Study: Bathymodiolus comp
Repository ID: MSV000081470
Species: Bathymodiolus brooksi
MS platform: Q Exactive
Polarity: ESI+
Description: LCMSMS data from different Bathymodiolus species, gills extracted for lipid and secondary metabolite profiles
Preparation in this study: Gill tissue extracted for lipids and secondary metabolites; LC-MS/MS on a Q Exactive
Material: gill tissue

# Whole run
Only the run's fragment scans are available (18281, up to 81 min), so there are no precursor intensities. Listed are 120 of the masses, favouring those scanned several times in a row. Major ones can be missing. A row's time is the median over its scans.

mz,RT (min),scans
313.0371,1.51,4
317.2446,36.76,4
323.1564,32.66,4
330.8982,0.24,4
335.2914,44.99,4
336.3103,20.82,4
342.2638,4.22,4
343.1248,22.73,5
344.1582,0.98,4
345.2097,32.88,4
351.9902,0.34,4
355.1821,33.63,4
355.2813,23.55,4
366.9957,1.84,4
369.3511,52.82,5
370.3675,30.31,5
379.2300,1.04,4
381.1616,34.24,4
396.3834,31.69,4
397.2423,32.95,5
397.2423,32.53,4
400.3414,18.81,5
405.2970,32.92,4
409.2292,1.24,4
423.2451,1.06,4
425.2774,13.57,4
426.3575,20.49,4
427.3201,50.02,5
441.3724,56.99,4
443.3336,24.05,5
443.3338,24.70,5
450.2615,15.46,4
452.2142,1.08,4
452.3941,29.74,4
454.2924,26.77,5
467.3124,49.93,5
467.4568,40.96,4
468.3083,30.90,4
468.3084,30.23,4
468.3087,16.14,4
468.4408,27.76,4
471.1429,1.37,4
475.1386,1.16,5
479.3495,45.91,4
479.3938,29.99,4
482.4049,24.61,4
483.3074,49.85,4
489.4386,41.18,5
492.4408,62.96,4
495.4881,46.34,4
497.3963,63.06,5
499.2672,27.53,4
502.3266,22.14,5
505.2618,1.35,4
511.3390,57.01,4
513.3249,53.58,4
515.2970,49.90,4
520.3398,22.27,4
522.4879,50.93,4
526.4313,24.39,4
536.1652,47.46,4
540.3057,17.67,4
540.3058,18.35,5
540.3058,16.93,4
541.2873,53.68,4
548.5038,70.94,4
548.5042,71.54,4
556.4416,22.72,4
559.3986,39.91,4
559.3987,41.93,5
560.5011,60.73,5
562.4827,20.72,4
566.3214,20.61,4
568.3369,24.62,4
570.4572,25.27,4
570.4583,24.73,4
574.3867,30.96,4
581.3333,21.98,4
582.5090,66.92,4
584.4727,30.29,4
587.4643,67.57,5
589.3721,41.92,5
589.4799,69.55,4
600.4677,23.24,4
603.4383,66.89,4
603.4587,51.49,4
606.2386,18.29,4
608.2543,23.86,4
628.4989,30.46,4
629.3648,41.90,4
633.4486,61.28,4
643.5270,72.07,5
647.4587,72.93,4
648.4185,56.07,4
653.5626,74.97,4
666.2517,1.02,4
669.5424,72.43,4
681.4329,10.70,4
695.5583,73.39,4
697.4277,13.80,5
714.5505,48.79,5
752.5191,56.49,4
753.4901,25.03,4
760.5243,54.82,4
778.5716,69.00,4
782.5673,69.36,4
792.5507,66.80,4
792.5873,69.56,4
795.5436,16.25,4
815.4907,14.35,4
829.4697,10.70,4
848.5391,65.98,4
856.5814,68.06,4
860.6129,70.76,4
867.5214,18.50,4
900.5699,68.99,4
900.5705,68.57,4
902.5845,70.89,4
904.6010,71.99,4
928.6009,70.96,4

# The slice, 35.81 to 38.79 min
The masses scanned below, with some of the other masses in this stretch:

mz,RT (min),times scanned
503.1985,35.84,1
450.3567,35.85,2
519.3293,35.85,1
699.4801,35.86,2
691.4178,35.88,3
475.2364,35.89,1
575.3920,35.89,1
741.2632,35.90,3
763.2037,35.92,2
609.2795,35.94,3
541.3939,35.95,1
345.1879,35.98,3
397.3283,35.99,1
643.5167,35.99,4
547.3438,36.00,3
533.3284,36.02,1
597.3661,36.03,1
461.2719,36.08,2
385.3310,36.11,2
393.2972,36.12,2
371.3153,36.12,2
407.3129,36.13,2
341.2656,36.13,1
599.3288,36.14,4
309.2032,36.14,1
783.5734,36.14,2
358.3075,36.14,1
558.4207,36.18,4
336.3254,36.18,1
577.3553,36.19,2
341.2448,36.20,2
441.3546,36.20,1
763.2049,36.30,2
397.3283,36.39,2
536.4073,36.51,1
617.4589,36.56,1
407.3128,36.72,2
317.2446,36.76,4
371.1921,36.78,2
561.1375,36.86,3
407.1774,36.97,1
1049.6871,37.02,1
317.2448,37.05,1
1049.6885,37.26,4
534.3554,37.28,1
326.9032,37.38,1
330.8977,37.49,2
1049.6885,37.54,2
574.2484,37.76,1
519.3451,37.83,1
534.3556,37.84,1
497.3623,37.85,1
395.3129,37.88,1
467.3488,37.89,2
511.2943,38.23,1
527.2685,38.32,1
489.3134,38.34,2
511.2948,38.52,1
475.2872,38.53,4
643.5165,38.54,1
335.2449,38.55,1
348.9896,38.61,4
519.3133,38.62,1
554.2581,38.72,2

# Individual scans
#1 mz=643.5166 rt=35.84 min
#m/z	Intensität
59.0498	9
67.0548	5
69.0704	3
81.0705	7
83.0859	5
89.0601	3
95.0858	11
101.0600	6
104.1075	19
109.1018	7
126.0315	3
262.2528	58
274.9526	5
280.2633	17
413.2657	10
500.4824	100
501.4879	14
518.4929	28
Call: Tentatively CCCCCCCCCC=CCCC=CC(O)C(COP(=O)(O)CCN)NC(=O)CCCCCCCCCCCCCCC or a related isomer (C36H71N2O5P, [M+H]+). Confidence 0.52. Class: Sphingolipids.
Ranked candidates for C36H71N2O5P [M+H]+: CCCCCCCCCC=CCCC=CC(O)C(COP(=O)(O)CCN)NC(=O)CCCCCCCCCCCCCCC, p=0.37; other, p=0.63
Peaks: m/z 59.0498 C3H7O+; m/z 67.0548 C5H7+; m/z 81.0705 C6H9+; m/z 83.0859 C6H11+; m/z 95.0858 C7H11+; m/z 101.0600 C5H9O2+; m/z 104.1075 C5H14NO+; m/z 109.1018 C8H13+; m/z 262.2528 C18H32N+; m/z 280.2633 C18H34NO+; m/z 500.4824 C34H62NO+

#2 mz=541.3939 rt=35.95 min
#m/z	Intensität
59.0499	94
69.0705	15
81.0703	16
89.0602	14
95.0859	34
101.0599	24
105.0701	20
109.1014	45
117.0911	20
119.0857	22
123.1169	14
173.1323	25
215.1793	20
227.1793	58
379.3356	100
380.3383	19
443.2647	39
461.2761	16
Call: The ion is C27H57O10+. Confidence 0.97. Class: Organooxygen compounds. A better scan would help confirm this.
Peaks: m/z 59.0499 C3H7O+; m/z 69.0705 C5H9+; m/z 81.0703 C6H9+; m/z 89.0602 C4H9O2+; m/z 95.0859 C7H11+; m/z 101.0599 C5H9O2+; m/z 105.0701 C8H9+; m/z 109.1014 C8H13+; m/z 117.0911 C6H13O2+; m/z 119.0857 C9H11+; m/z 123.1169 C9H15+; m/z 173.1323 C13H17+; m/z 215.1793 C16H23+; m/z 227.1793 C17H23+

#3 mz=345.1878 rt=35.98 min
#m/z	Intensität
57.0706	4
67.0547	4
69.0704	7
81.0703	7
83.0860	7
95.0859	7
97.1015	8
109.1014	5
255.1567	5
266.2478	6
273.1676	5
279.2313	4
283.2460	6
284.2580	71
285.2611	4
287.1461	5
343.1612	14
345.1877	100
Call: Fragments with one fitting formula: 109.1014 C8H13+, 97.1015 C7H13+, 95.0859 C7H11+, 83.0860 C6H11+, 81.0703 C6H9+, 69.0704 C5H9+, 67.0547 C5H7+, 57.0706 C4H9+. No formula scored well. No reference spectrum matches.

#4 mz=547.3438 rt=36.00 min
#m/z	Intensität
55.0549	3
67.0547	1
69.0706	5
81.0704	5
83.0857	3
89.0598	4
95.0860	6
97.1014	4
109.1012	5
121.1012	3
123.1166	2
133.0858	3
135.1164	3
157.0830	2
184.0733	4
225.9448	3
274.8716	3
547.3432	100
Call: Fragments with one fitting formula: 133.0858 C6H13O3+, 121.1012 C9H13+, 109.1012 C8H13+, 97.1014 C7H13+, 95.0860 C7H11+, 89.0598 C4H9O2+, 83.0857 C6H11+, 81.0704 C6H9+, 67.0547 C5H7+, 55.0549 C4H7+. Possible markers: 133.0858 (polyethylene glycol unit), 89.0598 (polyethylene glycol unit). No formula scored well. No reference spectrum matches.

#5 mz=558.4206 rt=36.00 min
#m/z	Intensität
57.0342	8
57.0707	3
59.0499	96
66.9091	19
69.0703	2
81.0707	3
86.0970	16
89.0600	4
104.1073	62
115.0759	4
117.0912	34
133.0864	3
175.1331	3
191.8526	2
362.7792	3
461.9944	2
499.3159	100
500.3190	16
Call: The ion is C27H60NO10+. Confidence 0.96. Class: Organooxygen compounds.
Peaks: m/z 57.0342 C3H5O+; m/z 59.0499 C3H7O+; m/z 117.0912 C6H13O2+

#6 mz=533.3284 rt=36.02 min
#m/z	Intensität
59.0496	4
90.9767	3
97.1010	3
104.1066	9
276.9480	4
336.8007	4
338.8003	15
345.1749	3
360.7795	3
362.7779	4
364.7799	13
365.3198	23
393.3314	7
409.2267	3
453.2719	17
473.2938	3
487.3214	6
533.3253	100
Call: Fragments with one fitting formula: 97.1010 C7H13+, 59.0496 C3H7O+. No formula scored well. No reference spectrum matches.

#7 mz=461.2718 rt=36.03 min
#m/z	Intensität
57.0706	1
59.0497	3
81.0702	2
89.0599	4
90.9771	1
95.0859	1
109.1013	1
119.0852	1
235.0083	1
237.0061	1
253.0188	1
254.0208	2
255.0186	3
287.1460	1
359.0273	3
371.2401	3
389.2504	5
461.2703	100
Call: Fragments with one fitting formula: 109.1013 C8H13+, 95.0859 C7H11+, 89.0599 C4H9O2+, 81.0702 C6H9+, 59.0497 C3H7O+. Possible markers: 89.0599 (polyethylene glycol unit). No formula scored well. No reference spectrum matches.

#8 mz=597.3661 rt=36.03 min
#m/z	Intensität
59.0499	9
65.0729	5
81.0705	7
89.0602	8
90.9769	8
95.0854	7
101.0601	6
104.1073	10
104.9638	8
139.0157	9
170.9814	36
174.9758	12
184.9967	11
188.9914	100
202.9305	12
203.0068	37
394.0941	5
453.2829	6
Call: Fragments with one fitting formula: 104.1073 C5H14NO+, 101.0601 C5H9O2+, 95.0854 C7H11+, 89.0602 C4H9O2+, 81.0705 C6H9+. No formula scored well. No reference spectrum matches.

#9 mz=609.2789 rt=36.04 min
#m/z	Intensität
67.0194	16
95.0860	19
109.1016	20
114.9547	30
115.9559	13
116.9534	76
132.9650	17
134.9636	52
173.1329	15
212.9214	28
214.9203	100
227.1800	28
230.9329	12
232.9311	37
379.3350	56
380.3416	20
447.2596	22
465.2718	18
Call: Fragments with one fitting formula: 173.1329 C13H17+, 109.1016 C8H13+, 95.0860 C7H11+. No formula scored well. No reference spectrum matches.

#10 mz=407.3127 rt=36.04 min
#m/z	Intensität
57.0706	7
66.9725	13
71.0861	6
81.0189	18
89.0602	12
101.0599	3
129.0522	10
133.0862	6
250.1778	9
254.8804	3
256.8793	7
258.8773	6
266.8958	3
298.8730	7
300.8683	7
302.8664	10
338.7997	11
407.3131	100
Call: The ion is C23H44NaO4+. Another ion of the same compound would help confirm this.

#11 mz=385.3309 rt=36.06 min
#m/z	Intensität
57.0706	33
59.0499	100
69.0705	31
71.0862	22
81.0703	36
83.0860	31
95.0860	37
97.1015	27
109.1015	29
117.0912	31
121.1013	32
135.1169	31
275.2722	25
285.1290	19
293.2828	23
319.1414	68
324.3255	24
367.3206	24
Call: Lipid MG 20:1 (C23H44O4, [M+H]+); chains and positions are not fixed. Confidence 0.94.
Peaks: m/z 57.0706 C4H9+; m/z 59.0499 C3H7O+; m/z 69.0705 C5H9+; m/z 71.0862 C5H11+; m/z 81.0703 C6H9+; m/z 83.0860 C6H11+; m/z 95.0860 C7H11+; m/z 97.1015 C7H13+; m/z 109.1015 C8H13+; m/z 117.0912 C6H13O2+; m/z 121.1013 C9H13+; m/z 135.1169 C10H15+; m/z 367.3206 C23H43O3+ loss of H2O

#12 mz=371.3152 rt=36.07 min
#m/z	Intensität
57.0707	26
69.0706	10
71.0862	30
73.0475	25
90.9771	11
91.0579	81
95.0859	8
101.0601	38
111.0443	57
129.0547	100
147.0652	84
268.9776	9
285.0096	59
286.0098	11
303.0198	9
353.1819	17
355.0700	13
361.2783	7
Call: Tentatively Di(2-ethylhexyl) adipate, CCCCC(CC)COC(=O)CCCCC(=O)OCC(CC)CCCC (C22H42O4, [M+H]+). Confidence 0.61. Class: Fatty Acyls.
Ranked candidates for C22H42O4 [M+H]+: Di(2-ethylhexyl) adipate, CCCCC(CC)COC(=O)CCCCC(=O)OCC(CC)CCCC, p=0.61; Dioctyl adipate, CCCCCCCCOC(=O)CCCCC(=O)OCCCCCCCC, p=0.07; other, p=0.32
Peaks: m/z 57.0707 C4H9+; m/z 69.0706 C5H9+; m/z 71.0862 C5H11+; m/z 95.0859 C7H11+; m/z 101.0601 C5H9O2+; m/z 111.0443 C6H7O2+; m/z 129.0547 C6H9O3+; m/z 147.0652 C6H11O4+

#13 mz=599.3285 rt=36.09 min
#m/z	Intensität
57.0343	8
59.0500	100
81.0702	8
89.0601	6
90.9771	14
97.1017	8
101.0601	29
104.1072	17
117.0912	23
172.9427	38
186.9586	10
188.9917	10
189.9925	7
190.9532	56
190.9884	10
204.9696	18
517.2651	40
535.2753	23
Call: Fragments with one fitting formula: 117.0912 C6H13O2+, 104.1072 C5H14NO+, 101.0601 C5H9O2+, 97.1017 C7H13+, 89.0601 C4H9O2+, 81.0702 C6H9+. Possible markers: 104.1072 (choline). No formula scored well. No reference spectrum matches.

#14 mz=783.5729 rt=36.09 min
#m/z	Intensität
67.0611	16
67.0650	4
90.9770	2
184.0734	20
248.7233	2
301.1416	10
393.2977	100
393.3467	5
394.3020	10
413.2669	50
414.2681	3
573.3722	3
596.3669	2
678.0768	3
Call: Likely formula C46H80O8 ([M+Na]+, ion C46H80NaO8+). A better scan would help confirm this. Confidence 0.77.
Peaks: m/z 301.1416 C16H22NaO4+; m/z 393.2977 C22H42NaO4+; m/z 413.2669 C24H38NaO4+

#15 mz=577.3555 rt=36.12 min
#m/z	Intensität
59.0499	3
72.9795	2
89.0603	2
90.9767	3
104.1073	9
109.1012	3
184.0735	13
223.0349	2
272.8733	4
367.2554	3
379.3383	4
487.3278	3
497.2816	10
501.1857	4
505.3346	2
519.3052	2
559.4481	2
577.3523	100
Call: Fragments with one fitting formula: 109.1012 C8H13+, 104.1073 C5H14NO+, 89.0603 C4H9O2+. Possible markers: 104.1073 (choline), 89.0603 (polyethylene glycol unit). No formula scored well. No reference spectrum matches.

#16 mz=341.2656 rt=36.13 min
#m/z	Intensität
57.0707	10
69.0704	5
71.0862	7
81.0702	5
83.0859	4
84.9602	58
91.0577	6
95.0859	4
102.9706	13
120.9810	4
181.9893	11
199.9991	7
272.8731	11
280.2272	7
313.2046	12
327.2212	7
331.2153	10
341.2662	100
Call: Fragments with one fitting formula: 95.0859 C7H11+, 83.0859 C6H11+, 81.0702 C6H9+, 71.0862 C5H11+, 69.0704 C5H9+. No formula scored well. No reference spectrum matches.

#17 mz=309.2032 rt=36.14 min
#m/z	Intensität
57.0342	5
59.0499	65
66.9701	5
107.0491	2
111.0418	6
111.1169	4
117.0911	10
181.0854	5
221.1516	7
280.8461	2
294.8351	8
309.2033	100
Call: Tentatively 2,2,4-Trimethyl-1,3-pentadienol diisobutyrate, CC(C)C(=O)OCC(C)(C)C(OC(=O)C(C)C)C(C)C (C16H30O4, [M+Na]+). Confidence 0.52.
Ranked candidates for C16H30O4 [M+Na]+: 2,2,4-Trimethyl-1,3-pentadienol diisobutyrate, CC(C)C(=O)OCC(C)(C)C(OC(=O)C(C)C)C(C)C, p=0.52; other, p=0.48
Peaks: m/z 57.0342 C3H5O+; m/z 59.0499 C3H7O+; m/z 111.0418 C4H8NaO2+; m/z 111.1169 C8H15+; m/z 117.0911 C6H13O2+; m/z 221.1516 C12H22NaO2+ loss of C4H8O2; m/z 309.2033 C16H30NaO4+ (precursor)

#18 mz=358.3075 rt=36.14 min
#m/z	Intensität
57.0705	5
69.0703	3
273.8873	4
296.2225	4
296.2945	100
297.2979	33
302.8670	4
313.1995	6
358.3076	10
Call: Best ion formula, uncertain: C22H41NNaO+. Another ion of the same compound would help confirm this.

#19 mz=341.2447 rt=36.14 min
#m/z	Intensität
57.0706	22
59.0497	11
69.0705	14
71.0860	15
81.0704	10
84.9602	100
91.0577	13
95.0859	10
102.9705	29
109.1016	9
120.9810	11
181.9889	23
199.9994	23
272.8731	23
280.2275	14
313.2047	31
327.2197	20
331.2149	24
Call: Best ion formula, uncertain: C21H34NaO2+. Another ion of the same compound would help confirm this.

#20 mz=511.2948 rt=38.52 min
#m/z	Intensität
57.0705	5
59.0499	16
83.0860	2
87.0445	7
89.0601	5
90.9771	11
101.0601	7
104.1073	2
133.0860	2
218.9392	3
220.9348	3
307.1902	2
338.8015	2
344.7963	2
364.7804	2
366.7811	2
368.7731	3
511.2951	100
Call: Best ion formula, uncertain: C29H45NaO4P+. Another ion of the same compound would help confirm this.

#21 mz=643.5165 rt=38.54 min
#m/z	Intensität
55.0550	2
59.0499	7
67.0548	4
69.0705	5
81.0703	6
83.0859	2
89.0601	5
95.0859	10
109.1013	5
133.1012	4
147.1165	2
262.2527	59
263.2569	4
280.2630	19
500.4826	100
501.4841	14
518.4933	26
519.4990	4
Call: Tentatively CCCCCCCCCC=CCCC=CC(O)C(COP(=O)(O)CCN)NC(=O)CCCCCCCCCCCCCCC or a related isomer (C36H71N2O5P, [M+H]+). Confidence 0.52. Class: Sphingolipids.
Ranked candidates for C36H71N2O5P [M+H]+: CCCCCCCCCC=CCCC=CC(O)C(COP(=O)(O)CCN)NC(=O)CCCCCCCCCCCCCCC, p=0.38; other, p=0.62
Peaks: m/z 59.0499 C3H7O+; m/z 69.0705 C5H9+; m/z 81.0703 C6H9+; m/z 95.0859 C7H11+; m/z 109.1013 C8H13+; m/z 262.2527 C18H32N+; m/z 500.4826 C34H62NO+; m/z 518.4933 C34H64NO2+

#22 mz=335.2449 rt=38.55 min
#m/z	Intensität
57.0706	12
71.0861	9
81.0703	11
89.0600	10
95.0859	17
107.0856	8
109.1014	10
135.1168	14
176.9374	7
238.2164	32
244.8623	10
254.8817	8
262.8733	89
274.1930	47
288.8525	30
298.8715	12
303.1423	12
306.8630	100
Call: Fragments with one fitting formula: 135.1168 C10H15+, 109.1014 C8H13+, 107.0856 C8H11+, 95.0859 C7H11+, 89.0600 C4H9O2+, 81.0703 C6H9+, 71.0861 C5H11+. No formula scored well. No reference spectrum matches.

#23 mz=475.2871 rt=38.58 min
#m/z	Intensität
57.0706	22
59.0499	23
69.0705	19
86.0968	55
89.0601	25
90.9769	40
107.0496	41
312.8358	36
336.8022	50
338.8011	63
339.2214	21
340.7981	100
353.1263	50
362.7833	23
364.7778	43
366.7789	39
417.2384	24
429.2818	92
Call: Fragments with one fitting formula: 107.0496 C7H7O+, 89.0601 C4H9O2+, 86.0968 C5H12N+, 69.0705 C5H9+. Possible markers: 89.0601 (polyethylene glycol unit), 86.0968 (leucine or isoleucine immonium). No formula scored well. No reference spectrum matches.

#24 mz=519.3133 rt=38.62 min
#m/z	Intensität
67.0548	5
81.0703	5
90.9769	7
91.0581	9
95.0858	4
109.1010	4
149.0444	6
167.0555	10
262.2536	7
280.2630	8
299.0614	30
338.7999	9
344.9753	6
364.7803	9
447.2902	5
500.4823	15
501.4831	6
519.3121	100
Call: Reads as siloxane background ion. A better scan would help confirm this. Confidence 0.93.

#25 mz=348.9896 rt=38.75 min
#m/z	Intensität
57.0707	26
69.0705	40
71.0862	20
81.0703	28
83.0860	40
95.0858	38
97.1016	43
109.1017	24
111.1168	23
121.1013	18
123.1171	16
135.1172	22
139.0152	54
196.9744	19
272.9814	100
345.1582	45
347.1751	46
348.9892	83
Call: Best ion formula, uncertain: C9H18Cl3NaO4P+. Confidence 0.59.
Peaks: m/z 57.0707 C4H9+; m/z 69.0705 C5H9+; m/z 71.0862 C5H11+; m/z 81.0703 C6H9+; m/z 83.0860 C6H11+; m/z 95.0858 C7H11+; m/z 97.1016 C7H13+; m/z 109.1017 C8H13+; m/z 111.1168 C8H15+; m/z 121.1013 C9H13+; m/z 123.1171 C9H15+; m/z 348.9892 C9H18Cl3NaO4P+ (precursor)

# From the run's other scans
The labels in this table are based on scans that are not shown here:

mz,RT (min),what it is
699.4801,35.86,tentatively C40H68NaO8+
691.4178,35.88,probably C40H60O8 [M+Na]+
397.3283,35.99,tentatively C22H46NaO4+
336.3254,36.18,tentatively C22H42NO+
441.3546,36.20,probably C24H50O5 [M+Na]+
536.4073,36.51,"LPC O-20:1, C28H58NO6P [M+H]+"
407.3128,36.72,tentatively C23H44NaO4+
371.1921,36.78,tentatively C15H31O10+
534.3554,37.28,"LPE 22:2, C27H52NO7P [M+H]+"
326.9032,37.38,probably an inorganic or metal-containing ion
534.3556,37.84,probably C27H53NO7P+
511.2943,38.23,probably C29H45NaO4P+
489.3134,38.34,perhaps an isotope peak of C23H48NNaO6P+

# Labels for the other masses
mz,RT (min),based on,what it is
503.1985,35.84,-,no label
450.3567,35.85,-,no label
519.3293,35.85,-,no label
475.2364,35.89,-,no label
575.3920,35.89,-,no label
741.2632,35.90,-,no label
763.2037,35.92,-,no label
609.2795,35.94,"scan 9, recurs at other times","no label (perhaps background, or a peak's tail)"
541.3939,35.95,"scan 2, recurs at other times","probably C27H57O10+ (perhaps background, or a peak's tail)"
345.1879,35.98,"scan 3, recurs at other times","no label (perhaps background, or a peak's tail)"
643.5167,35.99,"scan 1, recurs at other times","tentatively CCCCCCCCCC=CCCC=CC(O)C(COP(=O)(O)CCN)NC(=O)CCCCCCCCCCCCCCC or an isomer, C36H71N2O5P [M+H]+ (perhaps background, or a peak's tail)"
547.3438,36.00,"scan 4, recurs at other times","no label (perhaps background, or a peak's tail)"
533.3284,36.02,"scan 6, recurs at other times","no label (perhaps background, or a peak's tail)"
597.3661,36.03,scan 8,no label
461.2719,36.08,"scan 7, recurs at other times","no label (perhaps background, or a peak's tail)"
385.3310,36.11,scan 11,"MG 20:1, C23H44O4 [M+H]+"
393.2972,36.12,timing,"probably [M+Na]+ of the molecule that gives 371.3153 (tentatively Di(2-ethylhexyl) adipate), usually a lab contaminant"
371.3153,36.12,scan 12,"tentatively Di(2-ethylhexyl) adipate, C22H42O4 [M+H]+, usually a lab contaminant"
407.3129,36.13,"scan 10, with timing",probably [M+Na]+ of the molecule that gives 385.3310 (MG 20:1)
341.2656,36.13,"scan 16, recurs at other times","no label (perhaps background, or a peak's tail)"
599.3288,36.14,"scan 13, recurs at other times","no label (perhaps background, or a peak's tail)"
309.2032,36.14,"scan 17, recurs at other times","tentatively 2,2,4-Trimethyl-1,3-pentadienol diisobutyrate, C16H30O4 [M+Na]+, usually a lab contaminant (perhaps background, or a peak's tail)"
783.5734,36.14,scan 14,probably C46H80O8 [M+Na]+
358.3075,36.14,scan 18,tentatively C22H41NNaO+
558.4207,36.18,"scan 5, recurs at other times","C27H60NO10+ (perhaps background, or a peak's tail)"
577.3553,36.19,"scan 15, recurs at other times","no label (perhaps background, or a peak's tail)"
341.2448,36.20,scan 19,tentatively C21H34NaO2+
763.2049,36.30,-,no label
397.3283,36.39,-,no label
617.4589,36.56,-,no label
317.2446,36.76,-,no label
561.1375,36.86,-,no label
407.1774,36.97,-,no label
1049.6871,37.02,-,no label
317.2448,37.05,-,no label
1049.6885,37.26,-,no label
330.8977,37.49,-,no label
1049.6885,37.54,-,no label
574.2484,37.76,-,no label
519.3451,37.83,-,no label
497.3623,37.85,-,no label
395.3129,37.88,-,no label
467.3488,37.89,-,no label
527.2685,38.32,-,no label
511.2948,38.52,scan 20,tentatively C29H45NaO4P+
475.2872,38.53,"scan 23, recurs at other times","no label (perhaps background, or a peak's tail)"
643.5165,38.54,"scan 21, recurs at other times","tentatively CCCCCCCCCC=CCCC=CC(O)C(COP(=O)(O)CCN)NC(=O)CCCCCCCCCCCCCCC or an isomer, C36H71N2O5P [M+H]+ (perhaps background, or a peak's tail)"
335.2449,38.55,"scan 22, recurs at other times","no label (perhaps background, or a peak's tail)"
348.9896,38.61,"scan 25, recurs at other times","tentatively C9H18Cl3NaO4P+ (perhaps background, or a peak's tail)"
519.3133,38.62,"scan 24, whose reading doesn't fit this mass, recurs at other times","no label (perhaps background, or a peak's tail)"
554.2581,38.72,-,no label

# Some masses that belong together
- At 36.11 min, 2 masses probably come from one molecule, MG 20:1 (C23H44O4): 385.3310 [M+H]+ and 407.3129 [M+Na]+.
- At 36.12 min, 2 masses probably come from one molecule, tentatively Di(2-ethylhexyl) adipate (C22H42O4), usually a lab contaminant: 371.3153 [M+H]+ and 393.2972 [M+Na]+.